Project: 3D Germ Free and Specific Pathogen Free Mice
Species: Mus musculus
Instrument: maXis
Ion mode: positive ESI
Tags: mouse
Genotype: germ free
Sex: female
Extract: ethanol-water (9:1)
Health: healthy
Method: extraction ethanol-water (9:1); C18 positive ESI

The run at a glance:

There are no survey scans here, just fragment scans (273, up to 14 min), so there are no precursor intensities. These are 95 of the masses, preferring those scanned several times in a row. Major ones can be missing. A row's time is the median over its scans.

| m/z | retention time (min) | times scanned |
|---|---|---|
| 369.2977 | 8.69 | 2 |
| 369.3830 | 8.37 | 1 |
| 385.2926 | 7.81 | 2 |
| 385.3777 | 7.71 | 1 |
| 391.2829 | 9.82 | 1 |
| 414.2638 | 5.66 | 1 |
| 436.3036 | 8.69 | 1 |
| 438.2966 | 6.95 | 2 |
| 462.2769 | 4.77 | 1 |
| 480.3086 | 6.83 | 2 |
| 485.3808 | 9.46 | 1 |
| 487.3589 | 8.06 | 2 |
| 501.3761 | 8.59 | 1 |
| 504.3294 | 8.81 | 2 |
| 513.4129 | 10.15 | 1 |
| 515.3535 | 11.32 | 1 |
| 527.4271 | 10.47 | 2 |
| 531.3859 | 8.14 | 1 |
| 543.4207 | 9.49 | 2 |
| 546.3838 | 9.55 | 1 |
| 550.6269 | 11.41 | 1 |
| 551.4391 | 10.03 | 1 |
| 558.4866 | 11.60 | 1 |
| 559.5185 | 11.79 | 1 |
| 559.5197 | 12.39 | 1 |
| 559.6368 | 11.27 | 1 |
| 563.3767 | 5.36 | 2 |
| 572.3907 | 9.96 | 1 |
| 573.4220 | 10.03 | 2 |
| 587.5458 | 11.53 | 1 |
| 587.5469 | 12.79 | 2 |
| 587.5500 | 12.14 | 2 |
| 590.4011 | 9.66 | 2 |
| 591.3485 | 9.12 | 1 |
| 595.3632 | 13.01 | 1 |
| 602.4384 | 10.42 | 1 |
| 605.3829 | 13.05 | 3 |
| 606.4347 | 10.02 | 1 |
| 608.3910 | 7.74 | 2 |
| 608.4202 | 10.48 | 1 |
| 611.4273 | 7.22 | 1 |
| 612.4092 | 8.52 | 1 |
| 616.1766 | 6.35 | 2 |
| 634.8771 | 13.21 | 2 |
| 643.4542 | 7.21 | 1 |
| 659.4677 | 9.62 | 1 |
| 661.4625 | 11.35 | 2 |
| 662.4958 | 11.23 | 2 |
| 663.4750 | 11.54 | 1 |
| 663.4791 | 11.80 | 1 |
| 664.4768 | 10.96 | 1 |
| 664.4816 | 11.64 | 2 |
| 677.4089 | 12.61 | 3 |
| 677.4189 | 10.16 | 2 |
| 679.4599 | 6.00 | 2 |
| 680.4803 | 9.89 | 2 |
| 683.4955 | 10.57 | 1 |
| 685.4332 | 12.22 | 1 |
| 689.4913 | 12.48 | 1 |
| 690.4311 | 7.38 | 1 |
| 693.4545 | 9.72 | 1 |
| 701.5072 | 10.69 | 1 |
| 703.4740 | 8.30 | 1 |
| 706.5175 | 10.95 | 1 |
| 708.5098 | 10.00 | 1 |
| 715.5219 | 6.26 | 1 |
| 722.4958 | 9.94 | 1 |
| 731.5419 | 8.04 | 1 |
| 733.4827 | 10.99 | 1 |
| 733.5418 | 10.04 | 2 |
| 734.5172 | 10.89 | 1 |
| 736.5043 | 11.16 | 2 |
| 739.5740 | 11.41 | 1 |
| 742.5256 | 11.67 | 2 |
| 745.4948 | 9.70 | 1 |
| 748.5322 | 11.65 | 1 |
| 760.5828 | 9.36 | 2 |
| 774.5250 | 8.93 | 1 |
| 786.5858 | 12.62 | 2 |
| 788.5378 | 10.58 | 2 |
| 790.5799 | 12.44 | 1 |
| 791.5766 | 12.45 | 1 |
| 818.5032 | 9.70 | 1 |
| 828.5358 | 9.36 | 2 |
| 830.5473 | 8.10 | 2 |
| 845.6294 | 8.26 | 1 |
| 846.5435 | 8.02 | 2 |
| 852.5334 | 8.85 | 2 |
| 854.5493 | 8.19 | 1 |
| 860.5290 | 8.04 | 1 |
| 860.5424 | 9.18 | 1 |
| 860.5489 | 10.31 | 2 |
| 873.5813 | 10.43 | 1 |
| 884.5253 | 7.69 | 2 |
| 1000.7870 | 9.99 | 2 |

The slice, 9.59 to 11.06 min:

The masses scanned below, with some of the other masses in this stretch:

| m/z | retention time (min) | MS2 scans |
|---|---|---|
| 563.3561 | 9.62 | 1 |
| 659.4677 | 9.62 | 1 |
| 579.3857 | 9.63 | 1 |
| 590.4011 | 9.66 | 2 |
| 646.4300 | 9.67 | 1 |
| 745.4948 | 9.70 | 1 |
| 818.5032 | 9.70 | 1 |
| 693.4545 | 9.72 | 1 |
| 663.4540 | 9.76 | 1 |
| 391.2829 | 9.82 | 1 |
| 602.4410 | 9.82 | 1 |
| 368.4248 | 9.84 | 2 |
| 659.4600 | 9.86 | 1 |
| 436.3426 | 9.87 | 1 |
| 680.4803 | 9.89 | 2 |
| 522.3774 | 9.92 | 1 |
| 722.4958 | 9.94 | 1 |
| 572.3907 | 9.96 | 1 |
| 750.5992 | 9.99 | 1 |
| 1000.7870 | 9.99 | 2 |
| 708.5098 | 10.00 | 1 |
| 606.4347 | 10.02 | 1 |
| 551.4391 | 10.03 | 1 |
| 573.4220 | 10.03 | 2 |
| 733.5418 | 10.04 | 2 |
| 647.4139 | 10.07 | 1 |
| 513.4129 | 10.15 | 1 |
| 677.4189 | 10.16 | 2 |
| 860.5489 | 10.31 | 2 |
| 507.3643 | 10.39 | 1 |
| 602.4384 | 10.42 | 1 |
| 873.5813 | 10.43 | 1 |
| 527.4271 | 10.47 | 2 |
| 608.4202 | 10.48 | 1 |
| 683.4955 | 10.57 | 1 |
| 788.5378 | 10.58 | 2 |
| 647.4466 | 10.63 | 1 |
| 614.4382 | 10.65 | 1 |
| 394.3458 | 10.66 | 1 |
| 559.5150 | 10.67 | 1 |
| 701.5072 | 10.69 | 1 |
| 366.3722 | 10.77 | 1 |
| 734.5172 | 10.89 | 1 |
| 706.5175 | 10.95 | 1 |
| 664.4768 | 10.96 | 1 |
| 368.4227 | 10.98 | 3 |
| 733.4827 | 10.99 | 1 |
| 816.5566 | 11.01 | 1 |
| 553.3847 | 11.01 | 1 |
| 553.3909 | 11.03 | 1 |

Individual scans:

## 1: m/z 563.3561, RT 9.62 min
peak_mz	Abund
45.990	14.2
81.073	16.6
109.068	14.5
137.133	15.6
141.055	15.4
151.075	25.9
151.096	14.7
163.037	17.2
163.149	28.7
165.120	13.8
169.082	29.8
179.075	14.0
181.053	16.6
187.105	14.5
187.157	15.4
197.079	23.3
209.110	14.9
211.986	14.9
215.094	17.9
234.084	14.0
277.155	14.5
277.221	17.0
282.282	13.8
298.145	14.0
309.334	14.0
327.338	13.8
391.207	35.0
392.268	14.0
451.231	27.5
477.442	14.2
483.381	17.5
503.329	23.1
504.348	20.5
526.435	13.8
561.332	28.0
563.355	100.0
Best ion formula, uncertain: C30H52NaO8+. This scan alone may not settle the call.

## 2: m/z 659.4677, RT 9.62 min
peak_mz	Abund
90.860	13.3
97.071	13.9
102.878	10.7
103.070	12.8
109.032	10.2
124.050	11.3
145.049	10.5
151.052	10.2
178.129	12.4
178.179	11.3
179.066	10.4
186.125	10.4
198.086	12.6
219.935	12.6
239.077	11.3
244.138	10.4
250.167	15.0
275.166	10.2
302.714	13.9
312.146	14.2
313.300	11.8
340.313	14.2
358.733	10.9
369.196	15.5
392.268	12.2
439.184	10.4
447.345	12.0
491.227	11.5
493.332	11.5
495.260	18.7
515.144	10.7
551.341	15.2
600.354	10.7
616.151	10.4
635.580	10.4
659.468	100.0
Best ion formula, uncertain: C34H68NaO10+. This ion alone may not settle the call. Some main peaks are unassigned, so the spectrum may be mixed.

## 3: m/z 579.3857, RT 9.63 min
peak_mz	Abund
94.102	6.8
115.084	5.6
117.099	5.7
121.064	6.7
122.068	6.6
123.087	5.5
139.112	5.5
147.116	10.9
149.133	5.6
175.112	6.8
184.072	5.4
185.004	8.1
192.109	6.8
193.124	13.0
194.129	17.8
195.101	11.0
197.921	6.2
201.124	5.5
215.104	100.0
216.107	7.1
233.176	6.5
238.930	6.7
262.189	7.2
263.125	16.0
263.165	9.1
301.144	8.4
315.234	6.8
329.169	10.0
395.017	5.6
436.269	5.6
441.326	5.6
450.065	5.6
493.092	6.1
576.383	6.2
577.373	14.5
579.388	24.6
Small ions: 149.133 C11H17+, 147.116 C11H15+.

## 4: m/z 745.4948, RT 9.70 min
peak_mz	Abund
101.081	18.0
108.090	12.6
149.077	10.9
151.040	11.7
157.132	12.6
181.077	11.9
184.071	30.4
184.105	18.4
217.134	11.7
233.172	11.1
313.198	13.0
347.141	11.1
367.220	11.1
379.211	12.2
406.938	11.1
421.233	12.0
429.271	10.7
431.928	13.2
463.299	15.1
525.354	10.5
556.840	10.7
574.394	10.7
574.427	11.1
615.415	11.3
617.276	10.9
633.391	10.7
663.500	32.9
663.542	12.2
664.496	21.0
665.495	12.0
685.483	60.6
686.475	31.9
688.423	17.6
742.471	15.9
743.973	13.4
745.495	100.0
Small ions: 101.081 C3H9N4+.

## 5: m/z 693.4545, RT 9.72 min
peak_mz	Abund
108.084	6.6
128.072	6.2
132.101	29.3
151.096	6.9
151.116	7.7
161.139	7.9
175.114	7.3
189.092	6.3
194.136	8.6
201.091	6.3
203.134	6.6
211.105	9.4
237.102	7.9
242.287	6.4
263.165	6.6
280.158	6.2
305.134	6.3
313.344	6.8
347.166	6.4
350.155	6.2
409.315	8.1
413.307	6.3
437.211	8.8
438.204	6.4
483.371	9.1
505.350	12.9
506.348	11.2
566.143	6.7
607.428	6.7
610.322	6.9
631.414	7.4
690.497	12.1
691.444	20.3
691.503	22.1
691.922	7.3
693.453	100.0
Small ions: 161.139 C6H17N4O+.

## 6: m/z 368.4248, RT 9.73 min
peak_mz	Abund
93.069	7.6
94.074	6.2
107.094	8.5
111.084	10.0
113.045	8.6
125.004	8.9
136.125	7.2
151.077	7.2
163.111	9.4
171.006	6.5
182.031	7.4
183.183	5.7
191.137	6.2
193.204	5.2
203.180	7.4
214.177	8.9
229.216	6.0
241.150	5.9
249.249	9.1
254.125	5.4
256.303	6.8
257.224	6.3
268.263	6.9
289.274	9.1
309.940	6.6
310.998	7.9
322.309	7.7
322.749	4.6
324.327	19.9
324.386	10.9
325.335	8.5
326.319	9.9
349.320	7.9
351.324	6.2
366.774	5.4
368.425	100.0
Best ion formula, uncertain: C25H54N+.

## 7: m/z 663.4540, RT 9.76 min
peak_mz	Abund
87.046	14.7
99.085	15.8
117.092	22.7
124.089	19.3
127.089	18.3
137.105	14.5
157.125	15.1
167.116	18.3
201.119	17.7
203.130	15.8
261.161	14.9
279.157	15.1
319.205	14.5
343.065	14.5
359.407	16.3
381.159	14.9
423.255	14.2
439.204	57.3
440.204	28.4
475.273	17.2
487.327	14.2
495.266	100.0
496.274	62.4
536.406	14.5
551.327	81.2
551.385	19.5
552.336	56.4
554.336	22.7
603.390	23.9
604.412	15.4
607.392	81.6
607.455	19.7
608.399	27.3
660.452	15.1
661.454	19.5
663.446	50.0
Losses from the precursor: C4H8 to 607.392. Small ions: 117.092 C6H13O2+. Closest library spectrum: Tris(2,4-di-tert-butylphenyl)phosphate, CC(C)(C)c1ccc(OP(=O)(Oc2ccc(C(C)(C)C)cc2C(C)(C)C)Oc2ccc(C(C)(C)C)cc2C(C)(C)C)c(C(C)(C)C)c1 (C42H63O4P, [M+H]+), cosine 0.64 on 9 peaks; too weak to name it.

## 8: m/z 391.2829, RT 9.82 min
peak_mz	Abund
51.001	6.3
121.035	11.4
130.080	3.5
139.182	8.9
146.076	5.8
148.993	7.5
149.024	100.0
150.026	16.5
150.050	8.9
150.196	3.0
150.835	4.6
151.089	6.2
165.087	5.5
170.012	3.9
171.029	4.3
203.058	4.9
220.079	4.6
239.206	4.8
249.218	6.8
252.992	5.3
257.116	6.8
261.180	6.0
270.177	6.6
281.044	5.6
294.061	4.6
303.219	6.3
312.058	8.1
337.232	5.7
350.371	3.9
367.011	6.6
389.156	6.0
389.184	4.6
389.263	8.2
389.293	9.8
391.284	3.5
Best ion formula, uncertain: C24H39O4+.

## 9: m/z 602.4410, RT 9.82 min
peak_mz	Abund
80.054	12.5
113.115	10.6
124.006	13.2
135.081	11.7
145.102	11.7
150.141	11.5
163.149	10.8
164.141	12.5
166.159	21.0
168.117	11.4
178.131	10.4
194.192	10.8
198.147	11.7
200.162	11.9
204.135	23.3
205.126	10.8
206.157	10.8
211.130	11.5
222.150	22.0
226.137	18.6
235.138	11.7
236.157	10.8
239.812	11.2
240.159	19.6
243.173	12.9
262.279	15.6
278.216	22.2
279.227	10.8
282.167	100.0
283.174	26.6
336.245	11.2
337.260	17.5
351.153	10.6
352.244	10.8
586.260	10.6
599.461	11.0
Small ions: 166.159 C11H20N+, 163.149 C12H19+, 145.102 C11H13+, 135.081 C9H11O+.

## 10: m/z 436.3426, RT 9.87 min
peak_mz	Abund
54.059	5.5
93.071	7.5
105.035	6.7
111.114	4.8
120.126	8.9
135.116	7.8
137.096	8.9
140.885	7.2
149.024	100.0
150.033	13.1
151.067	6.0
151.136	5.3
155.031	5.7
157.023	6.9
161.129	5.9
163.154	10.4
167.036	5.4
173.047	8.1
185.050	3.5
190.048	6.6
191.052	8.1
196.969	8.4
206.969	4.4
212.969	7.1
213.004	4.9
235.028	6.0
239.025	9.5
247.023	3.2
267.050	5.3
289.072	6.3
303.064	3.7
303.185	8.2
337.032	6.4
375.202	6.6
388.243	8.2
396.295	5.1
Best ion formula, uncertain: C26H46NO4+. Class: Benzene and substituted derivatives.
Peak assignments:
149.024 = C8H5O3+
137.096 = C9H13O+

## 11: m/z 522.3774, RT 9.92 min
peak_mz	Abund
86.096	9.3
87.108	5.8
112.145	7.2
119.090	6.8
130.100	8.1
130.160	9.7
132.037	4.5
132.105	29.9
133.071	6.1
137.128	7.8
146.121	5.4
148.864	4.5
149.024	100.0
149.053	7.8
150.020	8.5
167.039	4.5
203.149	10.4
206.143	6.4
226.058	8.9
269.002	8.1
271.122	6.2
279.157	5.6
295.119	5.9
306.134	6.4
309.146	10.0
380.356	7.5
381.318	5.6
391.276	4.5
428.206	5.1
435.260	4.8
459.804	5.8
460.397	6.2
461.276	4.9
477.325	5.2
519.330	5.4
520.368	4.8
Best ion formula, uncertain: C30H52NO6+.

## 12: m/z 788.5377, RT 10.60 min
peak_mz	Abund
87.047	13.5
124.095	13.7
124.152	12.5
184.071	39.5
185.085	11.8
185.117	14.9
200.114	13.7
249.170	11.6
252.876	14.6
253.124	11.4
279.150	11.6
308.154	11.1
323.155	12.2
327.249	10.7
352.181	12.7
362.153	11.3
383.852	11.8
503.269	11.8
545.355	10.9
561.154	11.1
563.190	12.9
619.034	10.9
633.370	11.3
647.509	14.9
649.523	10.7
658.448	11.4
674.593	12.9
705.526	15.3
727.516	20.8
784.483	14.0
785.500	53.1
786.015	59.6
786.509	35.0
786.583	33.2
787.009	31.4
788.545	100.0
Best ion formula, uncertain: C42H79NO10P+. This scan alone may not settle the call.

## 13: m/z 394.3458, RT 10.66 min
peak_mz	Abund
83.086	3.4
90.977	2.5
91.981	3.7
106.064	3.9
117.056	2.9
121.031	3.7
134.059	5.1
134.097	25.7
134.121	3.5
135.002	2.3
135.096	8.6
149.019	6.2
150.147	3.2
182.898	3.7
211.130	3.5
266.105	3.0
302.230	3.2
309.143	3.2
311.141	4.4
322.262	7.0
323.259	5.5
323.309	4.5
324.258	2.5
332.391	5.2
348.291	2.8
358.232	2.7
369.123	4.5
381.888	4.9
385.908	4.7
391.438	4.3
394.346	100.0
The ion is C28H44N+. This scan alone may not settle the call.

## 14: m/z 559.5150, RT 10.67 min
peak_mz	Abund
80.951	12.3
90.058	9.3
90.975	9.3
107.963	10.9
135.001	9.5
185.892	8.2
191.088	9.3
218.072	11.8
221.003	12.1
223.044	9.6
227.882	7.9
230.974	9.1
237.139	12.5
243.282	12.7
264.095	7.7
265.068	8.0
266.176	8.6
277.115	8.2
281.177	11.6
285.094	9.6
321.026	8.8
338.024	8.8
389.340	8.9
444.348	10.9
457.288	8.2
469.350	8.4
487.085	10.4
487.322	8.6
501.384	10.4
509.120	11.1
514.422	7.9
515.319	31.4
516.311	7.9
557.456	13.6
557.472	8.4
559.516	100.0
Best ion formula, uncertain: C34H68N2NaO2+. This ion alone may not settle the call.

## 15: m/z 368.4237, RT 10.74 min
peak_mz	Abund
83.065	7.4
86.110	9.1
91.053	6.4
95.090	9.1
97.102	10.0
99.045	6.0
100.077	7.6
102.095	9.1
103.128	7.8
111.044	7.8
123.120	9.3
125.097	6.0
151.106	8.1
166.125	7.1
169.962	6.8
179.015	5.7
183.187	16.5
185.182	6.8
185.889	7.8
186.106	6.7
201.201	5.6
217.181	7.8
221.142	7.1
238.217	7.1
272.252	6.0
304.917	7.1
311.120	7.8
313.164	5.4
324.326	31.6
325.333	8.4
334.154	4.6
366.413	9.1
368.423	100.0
Best ion formula, uncertain: C25H54N+. This scan alone may not settle the call.

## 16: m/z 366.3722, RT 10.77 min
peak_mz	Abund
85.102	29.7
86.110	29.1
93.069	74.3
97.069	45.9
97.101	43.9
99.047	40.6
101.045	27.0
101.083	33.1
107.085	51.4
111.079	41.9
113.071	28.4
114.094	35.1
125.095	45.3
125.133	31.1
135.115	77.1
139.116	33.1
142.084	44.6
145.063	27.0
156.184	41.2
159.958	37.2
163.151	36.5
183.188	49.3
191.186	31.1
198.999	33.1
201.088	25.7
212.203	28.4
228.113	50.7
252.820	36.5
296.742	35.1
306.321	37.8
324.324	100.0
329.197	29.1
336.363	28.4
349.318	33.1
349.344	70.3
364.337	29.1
Best ion formula, uncertain: C24H48NO+. Some main peaks are unassigned, so the spectrum may be mixed.

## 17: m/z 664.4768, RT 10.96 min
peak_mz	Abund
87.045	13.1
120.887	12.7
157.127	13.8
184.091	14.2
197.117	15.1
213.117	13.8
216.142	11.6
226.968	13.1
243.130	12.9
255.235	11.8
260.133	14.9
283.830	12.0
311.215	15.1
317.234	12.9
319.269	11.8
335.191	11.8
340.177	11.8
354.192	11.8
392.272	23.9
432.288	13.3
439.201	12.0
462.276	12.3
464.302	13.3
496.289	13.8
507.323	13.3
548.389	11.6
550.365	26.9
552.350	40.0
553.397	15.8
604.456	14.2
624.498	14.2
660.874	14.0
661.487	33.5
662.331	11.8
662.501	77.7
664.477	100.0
Losses from the precursor: C2H4O2 to 604.456. Small ions: 87.045 C4H7O2+.

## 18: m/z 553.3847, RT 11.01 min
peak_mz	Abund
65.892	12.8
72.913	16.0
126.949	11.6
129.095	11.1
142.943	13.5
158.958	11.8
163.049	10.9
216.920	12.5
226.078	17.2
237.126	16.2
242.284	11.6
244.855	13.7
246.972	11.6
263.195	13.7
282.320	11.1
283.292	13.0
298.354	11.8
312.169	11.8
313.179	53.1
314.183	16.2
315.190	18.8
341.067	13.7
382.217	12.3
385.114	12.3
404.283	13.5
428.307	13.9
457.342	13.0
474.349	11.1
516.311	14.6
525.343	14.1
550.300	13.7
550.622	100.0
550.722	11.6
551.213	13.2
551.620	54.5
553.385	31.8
Best ion formula, uncertain: C33H54NaO5+. This scan alone may not settle the call. Some main peaks are unassigned, so the spectrum may be mixed.

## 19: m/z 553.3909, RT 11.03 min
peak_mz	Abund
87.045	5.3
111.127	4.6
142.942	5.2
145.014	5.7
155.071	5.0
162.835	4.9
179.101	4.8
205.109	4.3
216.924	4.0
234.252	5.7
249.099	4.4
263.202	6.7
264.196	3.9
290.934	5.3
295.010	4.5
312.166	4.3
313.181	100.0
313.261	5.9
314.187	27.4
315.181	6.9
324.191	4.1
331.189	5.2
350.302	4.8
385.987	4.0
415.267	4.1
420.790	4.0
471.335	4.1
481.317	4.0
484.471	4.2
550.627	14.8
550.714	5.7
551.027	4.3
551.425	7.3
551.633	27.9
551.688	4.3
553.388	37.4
Best ion formula, uncertain: C30H58NaO5S+. This scan alone may not settle the call.
Candidates for C30H58O5S [M+Na]+, with the chance of each:
20% Didodecyl 3,3'-sulphinylbispropionate, CCCCCCCCCCCCOC(=O)CC[S+]([O-])CCC(=O)OCCCCCCCCCCCC
80% other
Peak assignments:
553.388 = C30H58NaO5S+ (precursor)
331.189 = C15H32NaO4S+
313.181 = C15H30NaO3S+
263.202 = C14H31O2S+
155.071 = C8H11O3+
145.014 = C5H5O5+

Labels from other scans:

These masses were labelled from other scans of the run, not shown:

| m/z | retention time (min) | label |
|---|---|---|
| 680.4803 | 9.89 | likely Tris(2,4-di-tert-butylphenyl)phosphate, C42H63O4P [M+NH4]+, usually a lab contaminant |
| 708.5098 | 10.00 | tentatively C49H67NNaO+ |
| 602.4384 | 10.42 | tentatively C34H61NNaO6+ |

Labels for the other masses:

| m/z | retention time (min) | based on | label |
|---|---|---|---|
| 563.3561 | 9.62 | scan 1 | tentatively C30H52NaO8+ |
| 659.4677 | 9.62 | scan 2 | tentatively C34H68NaO10+ (the spectrum may be mixed) |
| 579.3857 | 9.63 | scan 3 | unknown |
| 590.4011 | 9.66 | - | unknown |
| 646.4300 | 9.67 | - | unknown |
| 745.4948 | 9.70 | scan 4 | unknown |
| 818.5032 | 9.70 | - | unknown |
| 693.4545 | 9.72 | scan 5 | unknown |
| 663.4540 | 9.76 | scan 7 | unknown |
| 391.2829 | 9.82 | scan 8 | tentatively C24H39O4+ |
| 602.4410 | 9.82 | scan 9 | unknown |
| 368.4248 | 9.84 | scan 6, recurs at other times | tentatively C25H54N+ (perhaps background, or a peak's tail) |
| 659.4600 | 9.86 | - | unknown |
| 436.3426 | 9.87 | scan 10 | tentatively C26H46NO4+ |
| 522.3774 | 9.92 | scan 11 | tentatively C30H52NO6+ |
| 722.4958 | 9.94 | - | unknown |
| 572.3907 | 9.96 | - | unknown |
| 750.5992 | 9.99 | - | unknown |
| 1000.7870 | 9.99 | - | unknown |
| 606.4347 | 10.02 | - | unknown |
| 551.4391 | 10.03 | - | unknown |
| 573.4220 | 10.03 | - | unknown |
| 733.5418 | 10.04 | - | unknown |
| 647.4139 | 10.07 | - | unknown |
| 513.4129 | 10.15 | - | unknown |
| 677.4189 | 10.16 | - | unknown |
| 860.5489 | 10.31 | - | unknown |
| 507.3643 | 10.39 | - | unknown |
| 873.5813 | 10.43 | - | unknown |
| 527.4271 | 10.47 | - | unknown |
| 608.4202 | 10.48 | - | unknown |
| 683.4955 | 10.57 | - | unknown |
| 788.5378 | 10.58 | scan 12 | tentatively C42H79NO10P+ |
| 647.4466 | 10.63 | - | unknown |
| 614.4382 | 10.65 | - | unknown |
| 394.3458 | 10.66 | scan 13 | probably C28H44N+ |
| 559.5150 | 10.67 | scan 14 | tentatively C34H68N2NaO2+ |
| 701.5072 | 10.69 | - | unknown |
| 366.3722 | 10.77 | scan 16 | tentatively C24H48NO+ (the spectrum may be mixed) |
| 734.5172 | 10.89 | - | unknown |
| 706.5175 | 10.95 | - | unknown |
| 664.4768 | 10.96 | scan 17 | unknown |
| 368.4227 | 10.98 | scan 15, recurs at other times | tentatively C25H54N+ (perhaps background, or a peak's tail) |
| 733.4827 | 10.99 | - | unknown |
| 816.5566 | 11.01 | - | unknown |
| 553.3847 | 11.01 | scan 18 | tentatively C33H54NaO5+ (the spectrum may be mixed) |
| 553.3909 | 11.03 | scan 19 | tentatively C30H58NaO5S+ |